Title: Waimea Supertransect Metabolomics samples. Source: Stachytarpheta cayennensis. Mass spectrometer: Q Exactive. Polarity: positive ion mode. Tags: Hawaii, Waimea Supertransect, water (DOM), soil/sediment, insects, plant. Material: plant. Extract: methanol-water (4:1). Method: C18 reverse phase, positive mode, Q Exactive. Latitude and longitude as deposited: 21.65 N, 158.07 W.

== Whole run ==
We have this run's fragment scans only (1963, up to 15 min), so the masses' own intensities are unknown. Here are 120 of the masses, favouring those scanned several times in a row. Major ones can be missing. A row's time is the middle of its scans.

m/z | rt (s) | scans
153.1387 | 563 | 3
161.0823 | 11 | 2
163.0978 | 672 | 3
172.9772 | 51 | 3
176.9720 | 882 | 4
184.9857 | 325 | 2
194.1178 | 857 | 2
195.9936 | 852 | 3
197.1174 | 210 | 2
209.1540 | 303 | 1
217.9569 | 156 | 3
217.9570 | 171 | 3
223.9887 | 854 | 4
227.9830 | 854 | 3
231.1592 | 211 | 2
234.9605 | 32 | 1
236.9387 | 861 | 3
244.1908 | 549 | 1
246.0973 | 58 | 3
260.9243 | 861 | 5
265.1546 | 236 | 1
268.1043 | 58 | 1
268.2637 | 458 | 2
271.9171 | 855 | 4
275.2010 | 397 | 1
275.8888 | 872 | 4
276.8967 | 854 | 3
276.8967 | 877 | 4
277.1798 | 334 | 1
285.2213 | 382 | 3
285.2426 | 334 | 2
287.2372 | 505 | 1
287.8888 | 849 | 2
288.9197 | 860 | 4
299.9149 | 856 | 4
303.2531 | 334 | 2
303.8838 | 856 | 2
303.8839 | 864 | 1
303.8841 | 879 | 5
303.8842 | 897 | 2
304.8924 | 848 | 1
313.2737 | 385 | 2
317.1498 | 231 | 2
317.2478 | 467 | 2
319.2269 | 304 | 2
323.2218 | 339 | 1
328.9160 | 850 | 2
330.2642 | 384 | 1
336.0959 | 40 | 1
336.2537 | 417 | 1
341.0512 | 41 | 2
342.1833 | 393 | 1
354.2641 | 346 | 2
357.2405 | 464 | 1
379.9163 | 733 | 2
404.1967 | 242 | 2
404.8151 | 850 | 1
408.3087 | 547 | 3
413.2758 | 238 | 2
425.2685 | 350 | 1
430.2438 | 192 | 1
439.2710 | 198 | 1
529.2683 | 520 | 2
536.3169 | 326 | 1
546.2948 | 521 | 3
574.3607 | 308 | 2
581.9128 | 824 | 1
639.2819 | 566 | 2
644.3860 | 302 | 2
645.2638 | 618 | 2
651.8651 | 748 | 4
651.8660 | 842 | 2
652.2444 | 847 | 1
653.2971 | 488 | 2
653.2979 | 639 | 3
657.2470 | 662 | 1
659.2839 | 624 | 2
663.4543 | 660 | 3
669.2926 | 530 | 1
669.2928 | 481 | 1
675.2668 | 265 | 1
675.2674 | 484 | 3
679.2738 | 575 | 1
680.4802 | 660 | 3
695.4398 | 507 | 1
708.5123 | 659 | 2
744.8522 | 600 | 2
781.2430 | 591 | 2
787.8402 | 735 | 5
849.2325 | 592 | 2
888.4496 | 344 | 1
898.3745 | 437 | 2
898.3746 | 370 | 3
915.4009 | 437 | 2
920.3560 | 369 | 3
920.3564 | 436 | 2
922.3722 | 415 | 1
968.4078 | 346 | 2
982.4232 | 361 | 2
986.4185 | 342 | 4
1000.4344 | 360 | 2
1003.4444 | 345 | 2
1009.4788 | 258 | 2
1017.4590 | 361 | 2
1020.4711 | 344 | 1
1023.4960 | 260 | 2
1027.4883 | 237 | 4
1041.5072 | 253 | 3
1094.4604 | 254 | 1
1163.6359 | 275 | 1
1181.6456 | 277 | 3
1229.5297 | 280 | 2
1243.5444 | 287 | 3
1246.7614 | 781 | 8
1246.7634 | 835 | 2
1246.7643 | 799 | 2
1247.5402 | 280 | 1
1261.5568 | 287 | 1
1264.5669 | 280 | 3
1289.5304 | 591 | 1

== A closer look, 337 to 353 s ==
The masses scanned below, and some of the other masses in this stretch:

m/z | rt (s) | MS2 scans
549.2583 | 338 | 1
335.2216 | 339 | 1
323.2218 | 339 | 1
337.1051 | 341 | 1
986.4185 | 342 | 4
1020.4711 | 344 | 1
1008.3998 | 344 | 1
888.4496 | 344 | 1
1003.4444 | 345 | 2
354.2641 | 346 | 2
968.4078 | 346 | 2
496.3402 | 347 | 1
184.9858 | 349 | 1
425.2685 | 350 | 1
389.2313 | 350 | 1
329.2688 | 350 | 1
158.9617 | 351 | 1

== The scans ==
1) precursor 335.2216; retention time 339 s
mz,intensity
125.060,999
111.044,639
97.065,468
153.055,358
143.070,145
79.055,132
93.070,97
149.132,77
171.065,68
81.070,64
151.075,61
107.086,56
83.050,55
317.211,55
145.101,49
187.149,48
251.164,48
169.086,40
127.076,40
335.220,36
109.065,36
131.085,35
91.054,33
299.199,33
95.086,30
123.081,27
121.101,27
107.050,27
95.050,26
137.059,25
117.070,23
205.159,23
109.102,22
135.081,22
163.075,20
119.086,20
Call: The ion is C20H31O4+.
Fragment ions:
- m/z 79.055 C6H7+
- m/z 81.070 C6H9+
- m/z 83.050 C5H7O+
- m/z 93.070 C7H9+
- m/z 97.065 C6H9O+
- m/z 107.086 C8H11+
- m/z 111.044 C6H7O2+
- m/z 125.060 C7H9O2+
- m/z 143.070 C7H11O3+
- m/z 145.101 C11H13+
- m/z 149.132 C11H17+
- m/z 151.075 C9H11O2+
- m/z 153.055 C8H9O3+
- m/z 171.065 C8H11O4+
- m/z 187.149 C14H19+
- m/z 251.164 C15H23O3+ (loss of C5H8O)
- m/z 335.220 C20H31O4+ precursor

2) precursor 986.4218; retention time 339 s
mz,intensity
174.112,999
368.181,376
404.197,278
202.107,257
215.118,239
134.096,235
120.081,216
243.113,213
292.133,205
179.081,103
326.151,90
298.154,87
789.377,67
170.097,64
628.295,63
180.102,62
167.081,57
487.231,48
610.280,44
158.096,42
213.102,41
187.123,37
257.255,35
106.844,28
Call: Not annotated.

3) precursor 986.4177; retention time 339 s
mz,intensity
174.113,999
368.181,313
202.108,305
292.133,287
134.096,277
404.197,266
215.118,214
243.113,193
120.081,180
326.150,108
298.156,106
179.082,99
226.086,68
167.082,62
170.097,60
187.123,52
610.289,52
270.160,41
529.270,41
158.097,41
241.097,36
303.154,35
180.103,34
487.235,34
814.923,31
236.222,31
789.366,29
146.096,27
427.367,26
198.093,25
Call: Unassigned.

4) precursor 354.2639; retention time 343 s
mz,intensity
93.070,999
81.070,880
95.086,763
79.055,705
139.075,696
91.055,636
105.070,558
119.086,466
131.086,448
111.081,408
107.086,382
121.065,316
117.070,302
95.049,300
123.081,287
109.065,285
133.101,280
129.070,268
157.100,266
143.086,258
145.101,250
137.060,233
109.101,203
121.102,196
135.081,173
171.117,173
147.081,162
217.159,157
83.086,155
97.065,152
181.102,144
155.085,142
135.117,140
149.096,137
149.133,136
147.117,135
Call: The ion is C20H36NO4+.
Fragment ions:
- m/z 79.055 C6H7+
- m/z 81.070 C6H9+
- m/z 83.086 C6H11+
- m/z 91.055 C7H7+
- m/z 93.070 C7H9+
- m/z 95.049 C6H7O+
- m/z 95.086 C7H11+
- m/z 97.065 C6H9O+
- m/z 105.070 C8H9+
- m/z 107.086 C8H11+
- m/z 109.065 C7H9O+
- m/z 109.101 C8H13+
- m/z 111.081 C7H11O+
- m/z 117.070 C9H9+
- m/z 119.086 C9H11+
- m/z 121.065 C8H9O+
- m/z 121.102 C9H13+
- m/z 123.081 C8H11O+
- m/z 129.070 C10H9+
- m/z 131.086 C10H11+
- m/z 133.101 C10H13+
- m/z 135.081 C9H11O+
- m/z 135.117 C10H15+
- m/z 137.060 C8H9O2+
- m/z 139.075 C8H11O2+
- m/z 143.086 C11H11+
- m/z 145.101 C11H13+
- m/z 147.081 C10H11O+
- m/z 147.117 C11H15+
- m/z 149.096 C10H13O+
- m/z 149.133 C11H17+
- m/z 155.085 C12H11+
- m/z 171.117 C13H15+
- m/z 181.102 C14H13+

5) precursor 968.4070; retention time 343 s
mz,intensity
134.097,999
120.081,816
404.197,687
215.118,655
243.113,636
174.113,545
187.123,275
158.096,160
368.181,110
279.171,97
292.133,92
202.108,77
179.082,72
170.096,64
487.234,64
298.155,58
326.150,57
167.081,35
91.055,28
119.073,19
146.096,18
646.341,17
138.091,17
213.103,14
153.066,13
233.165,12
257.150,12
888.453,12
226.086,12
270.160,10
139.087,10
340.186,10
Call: Unknown.

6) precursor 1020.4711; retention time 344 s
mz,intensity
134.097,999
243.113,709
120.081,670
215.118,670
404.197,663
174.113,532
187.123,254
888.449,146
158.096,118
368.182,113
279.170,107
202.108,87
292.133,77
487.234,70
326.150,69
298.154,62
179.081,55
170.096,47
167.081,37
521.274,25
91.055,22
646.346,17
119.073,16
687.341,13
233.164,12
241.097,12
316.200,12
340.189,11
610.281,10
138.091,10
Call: Unknown.

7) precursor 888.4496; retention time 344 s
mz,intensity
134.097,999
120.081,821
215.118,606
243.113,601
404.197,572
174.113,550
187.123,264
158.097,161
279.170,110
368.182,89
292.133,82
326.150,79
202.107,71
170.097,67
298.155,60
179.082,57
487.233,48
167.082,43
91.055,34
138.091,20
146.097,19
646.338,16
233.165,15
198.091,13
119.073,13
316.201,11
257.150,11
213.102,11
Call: Ion formula probably C46H62N7O11+.
Fragment ions:
- m/z 120.081 C8H10N+
- m/z 134.097 C9H12N+
- m/z 158.097 C11H12N+
- m/z 167.082 C8H11N2O2+
- m/z 170.097 C12H12N+
- m/z 174.113 C8H16NO3+
- m/z 179.082 C9H11N2O2+
- m/z 187.123 C12H15N2+
- m/z 202.107 C9H16NO4+
- m/z 215.118 C13H15N2O+
- m/z 243.113 C14H15N2O2+
- m/z 279.170 C13H21N5O2+•

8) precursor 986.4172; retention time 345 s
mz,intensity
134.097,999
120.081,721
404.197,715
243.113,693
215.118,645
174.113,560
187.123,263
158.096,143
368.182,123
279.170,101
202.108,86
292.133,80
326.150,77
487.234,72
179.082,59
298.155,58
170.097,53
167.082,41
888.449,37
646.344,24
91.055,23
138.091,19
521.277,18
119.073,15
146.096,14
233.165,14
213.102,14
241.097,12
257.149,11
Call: Unassigned.

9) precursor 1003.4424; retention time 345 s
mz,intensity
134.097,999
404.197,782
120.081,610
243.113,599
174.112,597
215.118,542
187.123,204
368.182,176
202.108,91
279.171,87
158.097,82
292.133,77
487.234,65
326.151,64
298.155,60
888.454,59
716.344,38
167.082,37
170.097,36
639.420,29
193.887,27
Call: Not annotated.

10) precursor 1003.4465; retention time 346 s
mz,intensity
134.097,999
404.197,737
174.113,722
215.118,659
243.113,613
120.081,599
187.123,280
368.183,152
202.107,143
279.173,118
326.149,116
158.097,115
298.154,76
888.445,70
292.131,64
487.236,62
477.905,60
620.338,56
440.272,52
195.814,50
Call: Unassigned.

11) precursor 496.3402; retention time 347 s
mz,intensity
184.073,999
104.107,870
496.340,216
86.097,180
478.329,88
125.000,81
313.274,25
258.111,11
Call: Lipid: LPC 16:0 (C24H50NO7P, [M+H]+). Branching and the place of the chain on the backbone are not determined.
Fragment ions:
- m/z 86.097 C5H12N+
- m/z 104.107 C5H14NO+
- m/z 125.000 C2H6O4P+
- m/z 184.073 C5H15NO4P+
- m/z 496.340 C24H51NO7P+ precursor

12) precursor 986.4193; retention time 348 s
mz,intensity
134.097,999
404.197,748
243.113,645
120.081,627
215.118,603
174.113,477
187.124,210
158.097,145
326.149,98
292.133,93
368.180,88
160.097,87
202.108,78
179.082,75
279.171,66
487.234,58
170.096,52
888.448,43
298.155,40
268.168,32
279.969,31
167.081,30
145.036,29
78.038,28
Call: Unknown.

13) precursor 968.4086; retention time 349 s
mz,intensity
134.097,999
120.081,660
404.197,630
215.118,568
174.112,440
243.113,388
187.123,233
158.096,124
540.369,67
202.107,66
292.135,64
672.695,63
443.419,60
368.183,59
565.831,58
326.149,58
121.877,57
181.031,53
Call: Unassigned.

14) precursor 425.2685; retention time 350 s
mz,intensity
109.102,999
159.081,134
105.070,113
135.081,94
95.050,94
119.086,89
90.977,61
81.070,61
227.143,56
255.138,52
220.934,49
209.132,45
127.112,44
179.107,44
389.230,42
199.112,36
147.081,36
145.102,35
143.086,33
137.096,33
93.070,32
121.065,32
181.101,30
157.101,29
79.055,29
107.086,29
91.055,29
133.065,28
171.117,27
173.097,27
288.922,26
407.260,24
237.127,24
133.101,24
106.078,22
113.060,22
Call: Tentatively Apo-10a(2)-fucoxanthinal, CC(C=CC=O)=CC=CC=C(C)C=CC=C(C)C(=O)CC12OC1(C)CC(O)CC2(C)C or a related isomer (C27H36O4, [M+H]+). Likely class: Prenol lipids.
Possible structures for C27H36O4 [M+H]+ (probability):
- Apo-10a(2)-fucoxanthinal, CC(C=CC=O)=CC=CC=C(C)C=CC=C(C)C(=O)CC12OC1(C)CC(O)CC2(C)C 0.40
- CC(C=CC=O)=CC=CC=C(C)C=CC=C(C)C(=O)CC(=O)C1(C)CC(O)CC1(C)C (in silico) 0.05
- not listed 0.55
Fragment ions:
- m/z 81.070 C6H9+
- m/z 95.050 C6H7O+
- m/z 105.070 C8H9+
- m/z 109.102 C8H13+
- m/z 119.086 C9H11+
- m/z 127.112 C8H15O+
- m/z 135.081 C9H11O+
- m/z 159.081 C11H11O+
- m/z 179.107 C11H15O2+
- m/z 209.132 C16H17+
- m/z 227.143 C16H19O+
- m/z 255.138 C17H19O2+

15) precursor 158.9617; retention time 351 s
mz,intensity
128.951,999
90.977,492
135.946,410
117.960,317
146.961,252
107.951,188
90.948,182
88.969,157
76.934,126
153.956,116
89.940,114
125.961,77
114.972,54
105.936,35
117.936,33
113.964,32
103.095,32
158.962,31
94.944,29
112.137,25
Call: Likely salt cluster ion.

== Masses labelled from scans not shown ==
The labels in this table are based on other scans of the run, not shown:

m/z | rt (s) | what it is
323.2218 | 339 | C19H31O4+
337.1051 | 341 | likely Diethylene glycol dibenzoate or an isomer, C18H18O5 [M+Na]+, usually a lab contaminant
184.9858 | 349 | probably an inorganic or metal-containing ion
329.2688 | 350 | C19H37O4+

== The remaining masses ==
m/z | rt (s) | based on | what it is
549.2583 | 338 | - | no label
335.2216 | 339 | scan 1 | C20H31O4+
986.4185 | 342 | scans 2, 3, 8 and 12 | no label
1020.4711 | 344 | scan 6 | no label
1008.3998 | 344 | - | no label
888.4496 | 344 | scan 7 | tentatively C46H62N7O11+
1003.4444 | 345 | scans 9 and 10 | no label
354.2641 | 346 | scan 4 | C20H36NO4+
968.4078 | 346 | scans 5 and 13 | no label
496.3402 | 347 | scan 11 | LPC 16:0, C24H50NO7P [M+H]+
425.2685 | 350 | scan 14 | tentatively Apo-10a(2)-fucoxanthinal or an isomer, C27H36O4 [M+H]+
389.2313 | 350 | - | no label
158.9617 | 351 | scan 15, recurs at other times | probably a salt cluster ion (perhaps background, or a peak's tail)